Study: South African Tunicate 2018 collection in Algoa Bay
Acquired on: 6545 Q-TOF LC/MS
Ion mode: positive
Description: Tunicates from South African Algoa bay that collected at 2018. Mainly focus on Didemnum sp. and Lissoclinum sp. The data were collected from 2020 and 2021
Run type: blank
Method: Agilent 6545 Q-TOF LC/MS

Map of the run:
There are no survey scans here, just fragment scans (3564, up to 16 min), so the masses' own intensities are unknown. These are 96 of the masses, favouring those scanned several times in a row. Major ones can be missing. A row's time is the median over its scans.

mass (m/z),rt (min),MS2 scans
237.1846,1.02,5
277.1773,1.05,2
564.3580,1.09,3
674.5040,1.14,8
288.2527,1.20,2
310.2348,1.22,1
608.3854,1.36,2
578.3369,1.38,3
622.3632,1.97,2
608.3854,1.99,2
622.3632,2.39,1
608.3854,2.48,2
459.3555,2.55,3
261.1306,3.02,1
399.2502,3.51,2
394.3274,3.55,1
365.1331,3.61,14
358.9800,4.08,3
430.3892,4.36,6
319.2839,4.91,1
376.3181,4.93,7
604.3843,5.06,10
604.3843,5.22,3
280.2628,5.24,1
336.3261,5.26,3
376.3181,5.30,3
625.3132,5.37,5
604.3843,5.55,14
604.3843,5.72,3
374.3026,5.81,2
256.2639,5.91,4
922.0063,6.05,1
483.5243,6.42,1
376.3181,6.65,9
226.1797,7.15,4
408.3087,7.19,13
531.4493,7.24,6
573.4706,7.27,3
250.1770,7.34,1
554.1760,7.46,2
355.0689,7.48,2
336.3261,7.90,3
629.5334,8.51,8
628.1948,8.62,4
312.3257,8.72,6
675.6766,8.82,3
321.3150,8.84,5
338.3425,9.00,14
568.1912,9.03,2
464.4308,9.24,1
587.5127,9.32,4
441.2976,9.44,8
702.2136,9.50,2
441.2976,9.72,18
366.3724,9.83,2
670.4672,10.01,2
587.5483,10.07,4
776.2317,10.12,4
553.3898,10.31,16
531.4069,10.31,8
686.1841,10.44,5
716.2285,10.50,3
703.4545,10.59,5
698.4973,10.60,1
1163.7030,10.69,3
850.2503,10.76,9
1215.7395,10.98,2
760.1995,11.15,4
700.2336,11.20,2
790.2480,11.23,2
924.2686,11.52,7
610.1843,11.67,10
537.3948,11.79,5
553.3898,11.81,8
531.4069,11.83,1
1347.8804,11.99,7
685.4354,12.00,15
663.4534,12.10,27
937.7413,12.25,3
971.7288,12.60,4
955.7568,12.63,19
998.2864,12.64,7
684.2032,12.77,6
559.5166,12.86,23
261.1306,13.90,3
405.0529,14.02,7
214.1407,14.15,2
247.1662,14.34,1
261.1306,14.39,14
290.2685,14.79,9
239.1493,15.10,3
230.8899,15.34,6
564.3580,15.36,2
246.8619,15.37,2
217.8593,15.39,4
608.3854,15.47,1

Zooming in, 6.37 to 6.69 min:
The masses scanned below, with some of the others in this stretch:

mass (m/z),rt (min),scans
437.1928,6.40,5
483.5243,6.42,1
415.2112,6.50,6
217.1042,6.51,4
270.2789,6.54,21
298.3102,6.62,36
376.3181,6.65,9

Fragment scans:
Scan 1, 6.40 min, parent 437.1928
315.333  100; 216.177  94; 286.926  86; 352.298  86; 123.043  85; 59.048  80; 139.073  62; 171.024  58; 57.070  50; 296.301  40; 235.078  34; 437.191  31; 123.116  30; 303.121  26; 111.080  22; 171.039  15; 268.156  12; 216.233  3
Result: Ion formula probably C24H30NaO6+. A better scan would help confirm this.

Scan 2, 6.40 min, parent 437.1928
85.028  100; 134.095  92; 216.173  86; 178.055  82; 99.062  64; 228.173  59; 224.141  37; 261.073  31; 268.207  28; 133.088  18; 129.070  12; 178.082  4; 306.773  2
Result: Ion formula probably C24H30NaO6+. A better scan would help confirm this.

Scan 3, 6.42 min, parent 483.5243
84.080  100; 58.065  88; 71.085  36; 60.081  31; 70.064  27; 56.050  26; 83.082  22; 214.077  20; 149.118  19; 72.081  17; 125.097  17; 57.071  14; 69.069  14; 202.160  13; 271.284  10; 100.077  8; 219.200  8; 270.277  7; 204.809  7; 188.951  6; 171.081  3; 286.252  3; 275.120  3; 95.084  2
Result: Fragments with one fitting formula: 84.080 C5H10N+, 71.085 C5H11+, 60.081 C3H10N+, 58.065 C3H8N+, 56.050 C3H6N+. Tentative formulas, best first: C31H67N2O+, score 0.44. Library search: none.

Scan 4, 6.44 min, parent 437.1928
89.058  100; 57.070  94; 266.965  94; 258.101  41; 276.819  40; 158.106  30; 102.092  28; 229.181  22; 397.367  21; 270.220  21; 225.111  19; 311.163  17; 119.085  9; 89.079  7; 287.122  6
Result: Ion formula probably C24H30NaO6+. A better scan would help confirm this.

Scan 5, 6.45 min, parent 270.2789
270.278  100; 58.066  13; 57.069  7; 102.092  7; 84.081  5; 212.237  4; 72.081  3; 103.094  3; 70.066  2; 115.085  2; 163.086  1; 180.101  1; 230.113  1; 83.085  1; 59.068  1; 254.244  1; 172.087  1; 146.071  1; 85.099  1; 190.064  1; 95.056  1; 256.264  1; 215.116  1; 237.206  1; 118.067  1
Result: C17H36NO+; most likely C17H36NO as [M]+. No structure assigned.
Ranked candidates for C17H36NO [M]+: dodecyl-[(E)-3-hydroxyprop-1-enyl]-dimethylazanium, CCCCCCCCCCCC[N+](C)(C)C=CCO 0.27; dodecyl-dimethyl-(oxiran-2-ylmethyl)azanium, CCCCCCCCCCCC[N+](C)(C)CC1CO1 0.10; dodecyl-dimethyl-(2-oxopropyl)azanium, CCCCCCCCCCCC[N+](C)(C)CC(C)=O 0.04; other 0.59

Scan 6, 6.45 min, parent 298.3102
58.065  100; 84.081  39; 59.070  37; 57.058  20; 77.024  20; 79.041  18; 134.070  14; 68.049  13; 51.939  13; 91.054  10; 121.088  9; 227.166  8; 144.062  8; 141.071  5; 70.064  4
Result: Fragments: 84.081 C5H10N+, 68.049 C4H6N+, 58.065 C3H8N+. C19H40NO+; most likely C19H39NO as [M+H]+. No structure assigned.
Ranked candidates for C19H39NO [M+H]+: Tridemorph, CCCCCCCCCCCCCN1CC(C)OC(C)C1 0.11; 4-decoxy-2,2,6,6-tetramethylpiperidine, CCCCCCCCCCOC1CC(C)(C)NC(C)(C)C1 0.04; other 0.85

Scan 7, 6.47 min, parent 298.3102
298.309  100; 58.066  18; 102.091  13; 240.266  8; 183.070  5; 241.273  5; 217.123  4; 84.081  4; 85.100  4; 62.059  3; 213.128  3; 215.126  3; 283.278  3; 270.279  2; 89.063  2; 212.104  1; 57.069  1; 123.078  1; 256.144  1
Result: Precursor loses C2H4 to 270.279. Fragments: 270.279 C17H36NO+, 102.091 C5H12NO+, 85.100 C6H13+, 84.081 C5H10N+, 62.059 C2H8NO+, 58.066 C3H8N+. C19H40NO+; most likely C19H39NO as [M+H]+. No structure assigned.

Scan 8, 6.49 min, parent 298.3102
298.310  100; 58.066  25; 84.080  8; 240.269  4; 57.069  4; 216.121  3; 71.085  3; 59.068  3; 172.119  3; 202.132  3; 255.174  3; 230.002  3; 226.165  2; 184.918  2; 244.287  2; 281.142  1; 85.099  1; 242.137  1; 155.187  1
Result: Assigned product ions: 240.269 C16H34N+, 84.080 C5H10N+, 58.066 C3H8N+. C19H40NO+; most likely C19H39NO as [M+H]+. No structure assigned.
Ranked candidates for C19H39NO [M+H]+: Tridemorph, CCCCCCCCCCCCCN1CC(C)OC(C)C1 0.07; 1-(hexadec-1-enylamino)propan-1-ol, CCCCCCCCCCCCCCC=CNC(O)CC 0.04; other 0.89

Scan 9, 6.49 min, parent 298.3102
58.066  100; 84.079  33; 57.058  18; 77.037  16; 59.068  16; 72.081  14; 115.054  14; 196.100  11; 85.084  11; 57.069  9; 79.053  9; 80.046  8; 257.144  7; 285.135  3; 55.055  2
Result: Ion formula C19H40NO+; adduct and structure open. A better scan would help confirm this.

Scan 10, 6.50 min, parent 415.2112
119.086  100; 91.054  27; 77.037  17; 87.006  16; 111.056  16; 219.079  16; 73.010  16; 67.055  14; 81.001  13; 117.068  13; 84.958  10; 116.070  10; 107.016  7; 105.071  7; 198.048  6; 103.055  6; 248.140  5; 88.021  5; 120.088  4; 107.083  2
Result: Ion formula probably C24H31O6+.

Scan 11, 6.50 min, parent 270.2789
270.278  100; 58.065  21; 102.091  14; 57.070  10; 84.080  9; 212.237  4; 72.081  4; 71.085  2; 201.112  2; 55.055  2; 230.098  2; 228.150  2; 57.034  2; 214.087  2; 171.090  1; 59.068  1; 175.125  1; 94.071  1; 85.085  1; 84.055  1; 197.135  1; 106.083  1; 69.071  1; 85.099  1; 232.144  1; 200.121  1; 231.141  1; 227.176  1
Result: C17H36NO+; most likely C17H36NO as [M]+. No structure assigned.
Ranked candidates for C17H36NO [M]+: dodecyl-[(E)-3-hydroxyprop-1-enyl]-dimethylazanium, CCCCCCCCCCCC[N+](C)(C)C=CCO 0.27; dodecyl-dimethyl-(oxiran-2-ylmethyl)azanium, CCCCCCCCCCCC[N+](C)(C)CC1CO1 0.10; dodecyl-dimethyl-(2-oxopropyl)azanium, CCCCCCCCCCCC[N+](C)(C)CC(C)=O 0.04; other 0.59

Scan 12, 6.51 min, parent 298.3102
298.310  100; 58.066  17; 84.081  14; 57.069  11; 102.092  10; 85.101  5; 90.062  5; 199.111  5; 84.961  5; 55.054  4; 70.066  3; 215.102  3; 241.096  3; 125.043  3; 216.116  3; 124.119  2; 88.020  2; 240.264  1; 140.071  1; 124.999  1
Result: C19H40NO+; most likely C19H39NO as [M+H]+. No structure assigned.

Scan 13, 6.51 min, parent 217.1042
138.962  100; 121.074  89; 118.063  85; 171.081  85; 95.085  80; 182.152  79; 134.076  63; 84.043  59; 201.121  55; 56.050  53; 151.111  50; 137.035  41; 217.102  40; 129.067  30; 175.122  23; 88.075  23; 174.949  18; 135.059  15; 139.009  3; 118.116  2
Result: Fragments with one fitting formula: 88.075 C4H10NO+, 56.050 C3H6N+. Formula: undetermined. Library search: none.

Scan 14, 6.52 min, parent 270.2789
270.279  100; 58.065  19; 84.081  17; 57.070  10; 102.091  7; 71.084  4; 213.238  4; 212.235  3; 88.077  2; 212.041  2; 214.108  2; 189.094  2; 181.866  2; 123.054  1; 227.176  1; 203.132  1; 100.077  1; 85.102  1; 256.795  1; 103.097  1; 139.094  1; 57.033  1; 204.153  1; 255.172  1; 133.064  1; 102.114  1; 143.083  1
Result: Ion formula C17H36NO+; adduct and structure open. A better scan would help confirm this.

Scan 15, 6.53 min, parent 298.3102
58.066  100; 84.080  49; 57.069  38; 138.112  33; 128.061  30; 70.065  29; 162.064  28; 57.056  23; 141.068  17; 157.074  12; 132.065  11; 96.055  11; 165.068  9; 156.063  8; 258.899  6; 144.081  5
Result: Fragments: 84.080 C5H10N+, 58.066 C3H8N+, 57.069 C4H9+. C19H40NO+; most likely C19H39NO as [M+H]+. No structure assigned.
Ranked candidates for C19H39NO [M+H]+: Tridemorph, CCCCCCCCCCCCCN1CC(C)OC(C)C1 0.44; other 0.56

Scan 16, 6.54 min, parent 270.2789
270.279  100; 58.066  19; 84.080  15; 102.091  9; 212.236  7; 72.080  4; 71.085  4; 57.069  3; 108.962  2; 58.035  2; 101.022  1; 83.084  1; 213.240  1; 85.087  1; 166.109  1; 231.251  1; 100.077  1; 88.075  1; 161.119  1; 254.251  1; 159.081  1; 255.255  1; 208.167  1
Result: C17H36NO+; most likely C17H36NO as [M]+. No structure assigned.
Ranked candidates for C17H36NO [M]+: dodecyl-[(E)-3-hydroxyprop-1-enyl]-dimethylazanium, CCCCCCCCCCCC[N+](C)(C)C=CCO 0.27; dodecyl-dimethyl-(oxiran-2-ylmethyl)azanium, CCCCCCCCCCCC[N+](C)(C)CC1CO1 0.10; dodecyl-dimethyl-(2-oxopropyl)azanium, CCCCCCCCCCCC[N+](C)(C)CC(C)=O 0.04; other 0.59

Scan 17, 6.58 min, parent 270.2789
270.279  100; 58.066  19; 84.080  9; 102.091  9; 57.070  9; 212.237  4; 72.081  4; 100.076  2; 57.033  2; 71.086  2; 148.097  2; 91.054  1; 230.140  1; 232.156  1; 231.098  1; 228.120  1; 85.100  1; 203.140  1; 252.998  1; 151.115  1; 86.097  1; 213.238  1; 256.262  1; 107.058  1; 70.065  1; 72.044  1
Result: Peaks explained: 102.091 C5H12NO+, 84.080 C5H10N+, 58.066 C3H8N+, 57.070 C4H9+. C17H36NO+; most likely C17H36NO as [M]+. No structure assigned.
Ranked candidates for C17H36NO [M]+: dodecyl-[(E)-3-hydroxyprop-1-enyl]-dimethylazanium, CCCCCCCCCCCC[N+](C)(C)C=CCO 0.27; dodecyl-dimethyl-(oxiran-2-ylmethyl)azanium, CCCCCCCCCCCC[N+](C)(C)CC1CO1 0.10; dodecyl-dimethyl-(2-oxopropyl)azanium, CCCCCCCCCCCC[N+](C)(C)CC(C)=O 0.04; other 0.59

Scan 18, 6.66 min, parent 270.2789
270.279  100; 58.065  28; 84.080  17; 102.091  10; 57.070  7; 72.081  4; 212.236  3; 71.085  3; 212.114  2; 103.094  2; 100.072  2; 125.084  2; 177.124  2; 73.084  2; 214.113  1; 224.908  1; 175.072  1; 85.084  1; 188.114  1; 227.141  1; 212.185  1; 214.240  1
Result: Fragment formulas: 102.091 C5H12NO+, 84.080 C5H10N+, 58.065 C3H8N+, 57.070 C4H9+. C17H36NO+; most likely C17H36NO as [M]+. No structure assigned.
Ranked candidates for C17H36NO [M]+: dodecyl-[(E)-3-hydroxyprop-1-enyl]-dimethylazanium, CCCCCCCCCCCC[N+](C)(C)C=CCO 0.27; dodecyl-dimethyl-(oxiran-2-ylmethyl)azanium, CCCCCCCCCCCC[N+](C)(C)CC1CO1 0.10; dodecyl-dimethyl-(2-oxopropyl)azanium, CCCCCCCCCCCC[N+](C)(C)CC(C)=O 0.04; other 0.59

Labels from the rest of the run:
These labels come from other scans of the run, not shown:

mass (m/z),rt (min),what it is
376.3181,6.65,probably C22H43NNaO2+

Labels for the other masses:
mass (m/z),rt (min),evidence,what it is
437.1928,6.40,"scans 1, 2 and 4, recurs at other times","tentatively C24H30NaO6+ (perhaps background, or a peak's tail)"
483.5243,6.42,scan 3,unknown
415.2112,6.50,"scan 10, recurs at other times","tentatively C24H31O6+ (perhaps background, or a peak's tail)"
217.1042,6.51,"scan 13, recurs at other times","unknown (perhaps background, or a peak's tail)"
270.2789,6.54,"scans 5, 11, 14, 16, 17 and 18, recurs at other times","probably C17H36NO [M]+ (perhaps background, or a peak's tail)"
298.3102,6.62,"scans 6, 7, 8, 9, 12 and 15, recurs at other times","probably C19H39NO [M+H]+ (perhaps background, or a peak's tail)"